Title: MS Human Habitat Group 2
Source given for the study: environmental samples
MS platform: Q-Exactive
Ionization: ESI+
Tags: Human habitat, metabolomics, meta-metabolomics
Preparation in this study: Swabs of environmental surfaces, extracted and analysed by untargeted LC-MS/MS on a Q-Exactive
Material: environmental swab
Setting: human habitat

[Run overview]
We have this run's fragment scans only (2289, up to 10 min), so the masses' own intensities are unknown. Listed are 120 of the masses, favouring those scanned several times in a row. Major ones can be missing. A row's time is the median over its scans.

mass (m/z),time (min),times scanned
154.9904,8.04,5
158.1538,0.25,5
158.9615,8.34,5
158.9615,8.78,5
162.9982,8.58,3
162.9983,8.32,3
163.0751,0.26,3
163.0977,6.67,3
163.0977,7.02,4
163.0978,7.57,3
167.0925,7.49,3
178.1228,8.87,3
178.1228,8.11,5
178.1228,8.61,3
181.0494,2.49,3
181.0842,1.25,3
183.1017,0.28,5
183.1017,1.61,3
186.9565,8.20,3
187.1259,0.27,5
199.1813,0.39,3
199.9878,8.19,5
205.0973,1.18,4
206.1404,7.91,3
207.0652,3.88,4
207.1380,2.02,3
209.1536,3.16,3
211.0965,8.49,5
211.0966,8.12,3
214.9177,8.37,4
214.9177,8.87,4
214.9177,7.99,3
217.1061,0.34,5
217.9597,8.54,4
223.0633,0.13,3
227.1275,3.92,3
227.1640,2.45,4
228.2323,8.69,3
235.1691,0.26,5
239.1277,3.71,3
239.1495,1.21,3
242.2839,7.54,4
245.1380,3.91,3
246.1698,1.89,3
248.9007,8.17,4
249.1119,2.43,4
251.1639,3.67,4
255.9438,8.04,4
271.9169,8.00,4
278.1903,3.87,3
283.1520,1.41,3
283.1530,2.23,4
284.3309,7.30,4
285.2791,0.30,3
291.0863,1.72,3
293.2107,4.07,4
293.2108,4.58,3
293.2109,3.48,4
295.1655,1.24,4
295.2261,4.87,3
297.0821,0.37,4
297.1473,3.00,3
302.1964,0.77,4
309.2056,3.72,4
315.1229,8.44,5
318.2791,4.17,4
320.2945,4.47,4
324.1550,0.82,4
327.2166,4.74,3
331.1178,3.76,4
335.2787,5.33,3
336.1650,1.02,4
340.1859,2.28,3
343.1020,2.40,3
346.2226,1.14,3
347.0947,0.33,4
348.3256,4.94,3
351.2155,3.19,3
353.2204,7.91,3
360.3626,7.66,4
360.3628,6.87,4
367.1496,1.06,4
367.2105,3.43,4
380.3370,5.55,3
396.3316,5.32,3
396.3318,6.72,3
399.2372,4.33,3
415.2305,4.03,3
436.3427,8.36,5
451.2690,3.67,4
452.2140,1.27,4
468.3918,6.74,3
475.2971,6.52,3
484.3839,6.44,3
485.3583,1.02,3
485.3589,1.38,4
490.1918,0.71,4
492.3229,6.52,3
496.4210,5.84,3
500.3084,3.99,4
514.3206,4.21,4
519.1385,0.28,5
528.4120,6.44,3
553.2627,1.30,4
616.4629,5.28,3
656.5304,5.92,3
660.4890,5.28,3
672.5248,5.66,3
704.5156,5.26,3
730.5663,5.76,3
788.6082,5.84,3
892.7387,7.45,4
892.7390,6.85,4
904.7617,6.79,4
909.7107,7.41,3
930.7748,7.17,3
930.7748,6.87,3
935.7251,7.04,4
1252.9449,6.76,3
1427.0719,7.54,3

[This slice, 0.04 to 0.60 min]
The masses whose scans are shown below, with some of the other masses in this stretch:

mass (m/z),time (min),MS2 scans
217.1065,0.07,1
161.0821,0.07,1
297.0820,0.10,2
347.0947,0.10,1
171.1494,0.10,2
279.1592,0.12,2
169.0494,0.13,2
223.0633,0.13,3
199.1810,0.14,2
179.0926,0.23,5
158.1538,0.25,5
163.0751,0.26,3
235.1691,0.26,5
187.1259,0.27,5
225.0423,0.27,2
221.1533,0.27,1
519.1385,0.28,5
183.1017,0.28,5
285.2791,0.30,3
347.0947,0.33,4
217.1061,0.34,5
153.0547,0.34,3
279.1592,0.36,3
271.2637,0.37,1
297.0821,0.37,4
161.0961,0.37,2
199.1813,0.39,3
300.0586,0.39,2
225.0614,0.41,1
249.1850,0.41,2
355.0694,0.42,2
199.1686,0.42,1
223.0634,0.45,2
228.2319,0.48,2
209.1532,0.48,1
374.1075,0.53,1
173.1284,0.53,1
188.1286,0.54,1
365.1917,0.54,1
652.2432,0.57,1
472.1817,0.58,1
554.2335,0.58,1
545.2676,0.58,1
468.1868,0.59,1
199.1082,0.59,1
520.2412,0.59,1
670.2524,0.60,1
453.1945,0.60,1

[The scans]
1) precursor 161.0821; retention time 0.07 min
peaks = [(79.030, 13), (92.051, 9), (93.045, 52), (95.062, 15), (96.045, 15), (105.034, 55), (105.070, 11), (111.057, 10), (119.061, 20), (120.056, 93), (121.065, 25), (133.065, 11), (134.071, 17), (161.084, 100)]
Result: Precursor loses HCN to 134.071. Low-mass fragments fit 134.071 C7H8N3+, 120.056 C6H6N3+, 119.061 C7H7N2+, 105.070 C8H9+, 96.045 C5H6NO+, 93.045 C5H5N2+. Formula: undetermined. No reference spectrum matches.

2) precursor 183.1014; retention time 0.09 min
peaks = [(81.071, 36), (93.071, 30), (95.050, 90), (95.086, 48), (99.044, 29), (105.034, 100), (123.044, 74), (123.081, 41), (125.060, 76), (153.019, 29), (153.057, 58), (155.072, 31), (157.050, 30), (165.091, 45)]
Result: C10H15O3+; most likely C10H14O3 as [M+H]+. No structure assigned. Estimated probability 0.84.
Assigned peaks: m/z 81.071 C6H9+ | m/z 93.071 C7H9+ (loss of C3H6O3) | m/z 95.050 C6H7O+ (loss of C4H8O2) | m/z 95.086 C7H11+ (loss of C3H4O3) | m/z 99.044 C5H7O2+ (loss of C5H8O) | m/z 105.034 C7H5O+ | m/z 123.044 C7H7O2+ (loss of C3H8O) | m/z 123.081 C8H11O+ (loss of C2H4O2) | m/z 125.060 C7H9O2+ (loss of C3H6O) | m/z 165.091 C10H13O2+ (loss of H2O)

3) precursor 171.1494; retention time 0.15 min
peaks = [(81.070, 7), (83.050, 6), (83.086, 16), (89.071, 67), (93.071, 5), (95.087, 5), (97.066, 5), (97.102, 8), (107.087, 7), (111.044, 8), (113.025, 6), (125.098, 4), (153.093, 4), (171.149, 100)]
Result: C9H19N2O+; most likely C9H18N2O as [M+H]+. No structure assigned. Estimated probability 0.88.
Assigned peaks: m/z 81.070 C6H9+ (loss of C3H10N2O) | m/z 83.086 C6H11+ (loss of C3H8N2O) | m/z 89.071 C3H9N2O+ (loss of C6H10) | m/z 97.102 C7H13+ (loss of C2H6N2O) | m/z 171.149 C9H19N2O+ precursor
Structure candidates for C9H18N2O [M+H]+, most likely first: 3-Cyclohexyl-1,1-dimethylurea, CN(C)C(=O)NC1CCCCC1, p=24% | 1-Cyclohexyl-3-ethylurea, CCNC(=O)NC1CCCCC1, p=5% | other, p=71%

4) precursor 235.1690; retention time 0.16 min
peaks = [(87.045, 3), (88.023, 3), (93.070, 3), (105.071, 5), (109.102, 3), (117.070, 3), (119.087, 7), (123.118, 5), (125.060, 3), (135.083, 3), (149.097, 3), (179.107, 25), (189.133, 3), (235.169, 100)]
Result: [M+H]+ of C15H22O2, probably 3,5-Ditert-butyl-4-hydroxybenzaldehyde, CC(C)(C)c1cc(C=O)cc(C(C)(C)C)c1O.

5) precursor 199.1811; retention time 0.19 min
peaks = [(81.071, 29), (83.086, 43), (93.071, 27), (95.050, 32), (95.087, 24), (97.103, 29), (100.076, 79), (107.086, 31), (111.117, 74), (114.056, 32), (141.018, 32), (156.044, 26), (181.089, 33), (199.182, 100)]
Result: Ion formula probably C11H23N2O+. Another ion of the same compound would help confirm this.

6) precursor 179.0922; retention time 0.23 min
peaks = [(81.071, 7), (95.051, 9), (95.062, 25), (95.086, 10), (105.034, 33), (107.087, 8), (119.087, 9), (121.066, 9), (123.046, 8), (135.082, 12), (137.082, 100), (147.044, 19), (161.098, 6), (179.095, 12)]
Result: Ion formula probably C8H11N4O+. This scan alone may not settle the call. Estimated probability 0.75.
Assigned peaks: m/z 137.082 C6H9N4+ (loss of C2H2O)

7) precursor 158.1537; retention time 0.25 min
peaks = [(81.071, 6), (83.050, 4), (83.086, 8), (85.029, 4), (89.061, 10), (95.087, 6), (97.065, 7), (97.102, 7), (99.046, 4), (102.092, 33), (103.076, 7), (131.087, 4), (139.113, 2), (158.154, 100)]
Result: C9H20NO+; most likely C9H19NO as [M+H]+. No structure assigned.

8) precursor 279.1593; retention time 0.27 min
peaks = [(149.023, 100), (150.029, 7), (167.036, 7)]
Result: Tentatively Dibutyl phthalate, CCCCOC(=O)c1ccccc1C(=O)OCCCC or a related isomer (C16H22O4, [M+H]+). Estimated probability 0.58. Class: Benzene and substituted derivatives. This scan alone may not settle the call.
Assigned peaks: m/z 149.023 C8H5O3+

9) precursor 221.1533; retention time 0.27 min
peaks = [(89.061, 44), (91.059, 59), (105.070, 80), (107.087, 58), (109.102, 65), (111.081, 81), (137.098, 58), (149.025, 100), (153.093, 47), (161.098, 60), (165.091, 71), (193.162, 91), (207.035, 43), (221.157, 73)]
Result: Possibly a dimer of the ion at 111.081. Precursor loses C4H8 to 165.091. Low-mass fragments fit 111.081 C7H11O+, 109.102 C8H13+, 105.070 C8H9+. Formula: undetermined. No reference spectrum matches.

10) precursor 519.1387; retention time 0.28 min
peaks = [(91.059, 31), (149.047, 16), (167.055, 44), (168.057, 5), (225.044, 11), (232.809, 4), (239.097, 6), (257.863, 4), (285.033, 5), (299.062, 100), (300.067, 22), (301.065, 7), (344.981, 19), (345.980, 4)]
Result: Reads as siloxane background ion. Estimated probability 0.95.

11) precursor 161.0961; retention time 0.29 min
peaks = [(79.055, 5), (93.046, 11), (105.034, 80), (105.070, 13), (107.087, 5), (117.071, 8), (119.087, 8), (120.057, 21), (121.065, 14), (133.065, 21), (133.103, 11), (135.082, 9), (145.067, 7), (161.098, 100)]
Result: Precursor loses C2H4 to 133.065, C4H8 to 105.034. Candidate ion formulas, none certain: C11H13O+ 0.97. Under C11H13O+: assigned product ions: 133.065 C9H9O+, 121.065 C8H9O+, 107.087 C8H11+, 105.070 C8H9+, 105.034 C7H5O+, 79.055 C6H7+. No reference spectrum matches.

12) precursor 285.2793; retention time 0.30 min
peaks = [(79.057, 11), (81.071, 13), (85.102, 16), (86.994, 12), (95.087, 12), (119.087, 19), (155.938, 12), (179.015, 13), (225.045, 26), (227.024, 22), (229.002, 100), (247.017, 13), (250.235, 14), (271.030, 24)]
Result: Ion formula probably C18H37O2+. Much of the strong signal is not assigned to this ion.

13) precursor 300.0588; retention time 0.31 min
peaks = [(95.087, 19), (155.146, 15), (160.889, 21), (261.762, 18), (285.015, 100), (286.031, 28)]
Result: Reads as siloxane background ion. This scan alone may not settle the call. Estimated probability 0.93.

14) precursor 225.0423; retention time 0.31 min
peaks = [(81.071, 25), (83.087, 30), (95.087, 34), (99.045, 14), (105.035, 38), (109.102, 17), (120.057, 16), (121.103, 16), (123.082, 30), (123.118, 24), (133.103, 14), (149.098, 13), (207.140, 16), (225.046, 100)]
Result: Formula: undetermined. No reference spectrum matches.

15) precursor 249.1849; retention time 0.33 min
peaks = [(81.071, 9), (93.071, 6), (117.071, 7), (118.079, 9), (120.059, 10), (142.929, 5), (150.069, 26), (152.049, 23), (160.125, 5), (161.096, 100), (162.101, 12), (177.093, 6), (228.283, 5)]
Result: Ion formula probably C16H25O2+. This spectrum alone may not be enough to confirm it. Estimated probability 0.69.
Assigned peaks: m/z 81.071 C6H9+ | m/z 161.096 C11H13O+ (loss of C5H12O)

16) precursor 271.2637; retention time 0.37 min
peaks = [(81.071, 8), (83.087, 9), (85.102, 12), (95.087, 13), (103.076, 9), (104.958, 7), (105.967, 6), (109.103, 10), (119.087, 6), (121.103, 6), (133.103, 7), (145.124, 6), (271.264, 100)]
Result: C17H35O2+; most likely C17H34O2 as [M+H]+. No structure assigned.

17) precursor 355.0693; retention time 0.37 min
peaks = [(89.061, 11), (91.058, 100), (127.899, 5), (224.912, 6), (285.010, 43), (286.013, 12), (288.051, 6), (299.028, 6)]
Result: Reads as siloxane background ion. This scan alone may not settle the call. Estimated probability 0.93.

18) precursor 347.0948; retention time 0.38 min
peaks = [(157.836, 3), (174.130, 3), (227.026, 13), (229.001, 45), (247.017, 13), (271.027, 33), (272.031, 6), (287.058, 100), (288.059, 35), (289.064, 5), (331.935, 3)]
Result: Ion formula probably C12H20NaO10+. Another ion of the same compound would help confirm this. Much of the strong signal is not assigned to this ion.

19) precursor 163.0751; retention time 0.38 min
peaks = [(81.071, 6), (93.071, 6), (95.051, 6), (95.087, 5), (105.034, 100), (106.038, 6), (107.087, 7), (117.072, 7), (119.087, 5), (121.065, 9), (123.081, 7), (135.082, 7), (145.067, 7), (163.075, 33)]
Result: C10H11O2+; most likely C10H10O2 as [M+H]+. No structure assigned. This scan alone may not settle the call. Estimated probability 0.93.
Assigned peaks: m/z 105.034 C7H5O+ (loss of C3H6O) | m/z 121.065 C8H9O+ (loss of C2H2O) | m/z 163.075 C10H11O2+ precursor
Structure candidates for C10H10O2 [M+H]+, most likely first: Allyl benzoate, C=CCOC(=O)c1ccccc1, p=41% | Benzoylacetone, CC(=O)CC(=O)c1ccccc1, p=13% | cyclopropyl benzoate, O=C(OC1CC1)c1ccccc1, p=10% | other, p=36%

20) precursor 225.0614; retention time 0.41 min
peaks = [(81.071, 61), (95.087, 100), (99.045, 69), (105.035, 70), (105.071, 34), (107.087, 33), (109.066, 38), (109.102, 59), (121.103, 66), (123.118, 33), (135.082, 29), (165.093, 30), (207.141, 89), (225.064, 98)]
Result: Formula: undetermined. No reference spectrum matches.

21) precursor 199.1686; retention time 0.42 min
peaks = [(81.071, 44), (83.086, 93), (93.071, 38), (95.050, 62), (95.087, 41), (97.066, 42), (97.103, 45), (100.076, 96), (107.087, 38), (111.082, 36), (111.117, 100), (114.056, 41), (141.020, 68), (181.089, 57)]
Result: The ion is C12H23O2+.

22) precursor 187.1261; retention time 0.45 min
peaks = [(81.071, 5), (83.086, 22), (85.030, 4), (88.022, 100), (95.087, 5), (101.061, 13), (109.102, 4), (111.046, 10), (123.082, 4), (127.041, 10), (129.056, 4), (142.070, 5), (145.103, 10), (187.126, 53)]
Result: [M+H]+ of C9H18N2S, probably 3-cyclohexyl-1,1-dimethylthiourea, CN(C)C(=S)NC1CCCCC1. This scan alone may not settle the call. Estimated probability 0.71.
Assigned peaks: m/z 83.086 C6H11+ from *C1CCCCC1 | m/z 88.022 C3H6NS+ (loss of C6H13N) | m/z 187.126 C9H19N2S+ precursor
Structure candidates for C9H18N2S [M+H]+, most likely first: 3-cyclohexyl-1,1-dimethylthiourea, CN(C)C(=S)NC1CCCCC1, p=71% | other, p=29%

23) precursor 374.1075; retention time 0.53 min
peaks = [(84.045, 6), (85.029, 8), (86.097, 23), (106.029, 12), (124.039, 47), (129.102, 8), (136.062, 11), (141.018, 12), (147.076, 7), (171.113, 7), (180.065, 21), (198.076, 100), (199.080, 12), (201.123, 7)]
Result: C15H20NO10+; most likely C15H19NO10 as [M+H]+. No structure assigned. Estimated probability 0.78. Class: Organooxygen compounds.
Assigned peaks: m/z 84.045 C4H6NO+ | m/z 85.029 C4H5O2+ | m/z 86.097 C5H12N+ | m/z 106.029 C6H4NO+ | m/z 124.039 C6H6NO2+ | m/z 141.018 C6H5O4+ | m/z 180.065 C9H10NO3+ | m/z 198.076 C9H12NO4+
Structure candidates for C15H19NO10 [M+H]+, most likely first: O=C(OCC(O)COC1OC(C(=O)O)C(O)C(O)C1O)c1cccnc1 (in silico), p=8% | O=C(OCC(CO)OC1OC(C(=O)O)C(O)C(O)C1O)c1cccnc1 (in silico), p=3% | other, p=89%

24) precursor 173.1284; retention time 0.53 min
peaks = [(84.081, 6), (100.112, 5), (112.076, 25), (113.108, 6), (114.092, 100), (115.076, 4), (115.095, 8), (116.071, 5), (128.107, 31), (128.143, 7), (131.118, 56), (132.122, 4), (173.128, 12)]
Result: [M+H]+ of C8H16N2O2. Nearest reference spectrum N-(4-acetamidobutyl)acetamide, CC(=O)NCCCCNC(C)=O; the fit is partial, so an isomer is as likely. Compound class: Carboxylic acids and derivatives.
Assigned peaks: m/z 100.112 C6H14N+ (loss of C2H3NO2) | m/z 112.076 C6H10NO+ (loss of C2H7NO) | m/z 113.108 C6H13N2+ (loss of C2H4O2) | m/z 114.092 C6H12NO+ (loss of C2H5NO) | m/z 128.107 C7H14NO+ (loss of CH3NO) | m/z 131.118 C6H15N2O+ (loss of C2H2O) | m/z 173.128 C8H17N2O2+ precursor

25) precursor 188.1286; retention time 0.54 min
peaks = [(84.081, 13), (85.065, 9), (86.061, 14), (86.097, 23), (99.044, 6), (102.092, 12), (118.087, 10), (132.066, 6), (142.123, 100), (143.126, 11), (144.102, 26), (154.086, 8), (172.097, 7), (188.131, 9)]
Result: C9H18NO3+; most likely C9H17NO3 as [M+H]+. No structure assigned. Estimated probability 0.91.
Assigned peaks: m/z 84.081 C5H10N+ | m/z 85.065 C5H9O+ | m/z 86.061 C4H8NO+ | m/z 86.097 C5H12N+ | m/z 99.044 C5H7O2+ (loss of C4H11NO) | m/z 102.092 C5H12NO+ (loss of C4H6O2) | m/z 118.087 C5H12NO2+ (loss of C4H6O) | m/z 132.066 C5H10NO3+ (loss of C4H8) | m/z 142.123 C8H16NO+ (loss of CH2O2) | m/z 144.102 C7H14NO2+ (loss of C2H4O) | m/z 154.086 C8H12NO2+ | m/z 172.097 C8H14NO3+ (loss of CH4)

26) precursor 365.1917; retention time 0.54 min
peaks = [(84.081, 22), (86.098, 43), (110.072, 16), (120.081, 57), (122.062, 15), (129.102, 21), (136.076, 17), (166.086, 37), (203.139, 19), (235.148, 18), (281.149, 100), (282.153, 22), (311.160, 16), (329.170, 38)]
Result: Precursor loses 2 H2O to 329.170, 3 H2O to 311.160, C6H10O5 to 203.139. Low-mass fragments fit 136.076 C8H10NO+, 129.102 C6H13N2O+, 120.081 C8H10N+, 84.081 C5H10N+. Often a marker: 136.076 (tyrosine immonium), 120.081 (phenylalanine immonium), 84.081 (lysine or pipecolate immonium); isomers are possible. Formula: undetermined. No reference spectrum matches.

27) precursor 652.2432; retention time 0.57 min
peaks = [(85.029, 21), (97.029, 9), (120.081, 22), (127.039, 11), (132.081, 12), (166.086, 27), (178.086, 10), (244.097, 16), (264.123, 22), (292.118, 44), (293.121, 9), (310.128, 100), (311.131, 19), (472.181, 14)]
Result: C27H42NO17+; most likely C27H41NO17 as [M+H]+. No structure assigned. Estimated probability 0.98.
Assigned peaks: m/z 85.029 C4H5O2+ | m/z 97.029 C5H5O2+ | m/z 120.081 C8H10N+ | m/z 127.039 C6H7O3+ | m/z 132.081 C9H10N+ | m/z 166.086 C9H12NO2+ | m/z 178.086 C10H12NO2+ | m/z 244.097 C14H14NO3+ | m/z 264.123 C14H18NO4+ | m/z 292.118 C15H18NO5+ | m/z 310.128 C15H20NO6+ | m/z 472.181 C21H30NO11+

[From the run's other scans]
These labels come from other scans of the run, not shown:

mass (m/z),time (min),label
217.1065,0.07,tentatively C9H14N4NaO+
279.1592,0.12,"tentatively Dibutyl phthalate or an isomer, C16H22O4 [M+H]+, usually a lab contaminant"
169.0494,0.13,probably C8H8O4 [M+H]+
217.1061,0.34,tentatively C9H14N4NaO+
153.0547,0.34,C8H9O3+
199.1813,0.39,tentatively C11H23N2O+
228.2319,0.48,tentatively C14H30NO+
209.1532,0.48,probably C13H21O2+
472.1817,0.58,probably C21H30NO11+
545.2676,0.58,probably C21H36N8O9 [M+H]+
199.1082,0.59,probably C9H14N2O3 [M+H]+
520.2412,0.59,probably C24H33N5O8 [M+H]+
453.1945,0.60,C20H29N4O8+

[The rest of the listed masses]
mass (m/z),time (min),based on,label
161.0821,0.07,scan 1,unlabelled
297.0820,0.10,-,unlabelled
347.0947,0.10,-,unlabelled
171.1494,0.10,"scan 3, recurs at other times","probably C9H18N2O [M+H]+ (perhaps background, or a peak's tail)"
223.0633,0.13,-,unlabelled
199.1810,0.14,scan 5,tentatively C11H23N2O+
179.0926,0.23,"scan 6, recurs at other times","tentatively C8H11N4O+ (perhaps background, or a peak's tail)"
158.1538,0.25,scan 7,probably C9H19NO [M+H]+
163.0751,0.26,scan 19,probably C10H10O2 [M+H]+
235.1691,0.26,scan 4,"likely 3,5-Ditert-butyl-4-hydroxybenzaldehyde, C15H22O2 [M+H]+, usually a lab contaminant"
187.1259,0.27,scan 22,"likely 3-cyclohexyl-1,1-dimethylthiourea, C9H18N2S [M+H]+"
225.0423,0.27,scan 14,unlabelled
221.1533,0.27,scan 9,unlabelled
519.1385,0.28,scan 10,probably a siloxane background ion
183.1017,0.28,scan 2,probably C10H14O3 [M+H]+
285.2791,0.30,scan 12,tentatively C18H37O2+ (the spectrum may be mixed)
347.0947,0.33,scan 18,tentatively C12H20NaO10+ (the spectrum may be mixed)
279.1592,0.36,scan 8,"tentatively Dibutyl phthalate or an isomer, C16H22O4 [M+H]+, usually a lab contaminant"
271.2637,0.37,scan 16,probably C17H34O2 [M+H]+
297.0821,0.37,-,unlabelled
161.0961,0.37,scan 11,unlabelled
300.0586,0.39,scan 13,probably a siloxane background ion
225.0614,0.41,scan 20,unlabelled
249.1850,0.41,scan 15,tentatively C16H25O2+
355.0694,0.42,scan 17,probably a siloxane background ion
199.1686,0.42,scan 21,probably C12H23O2+
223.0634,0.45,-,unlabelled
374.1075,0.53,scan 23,probably C15H19NO10 [M+H]+
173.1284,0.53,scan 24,"tentatively N-(4-acetamidobutyl)acetamide or an isomer, C8H16N2O2 [M+H]+"
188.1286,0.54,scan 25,probably C9H17NO3 [M+H]+
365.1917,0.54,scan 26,unlabelled
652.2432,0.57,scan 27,probably C27H41NO17 [M+H]+
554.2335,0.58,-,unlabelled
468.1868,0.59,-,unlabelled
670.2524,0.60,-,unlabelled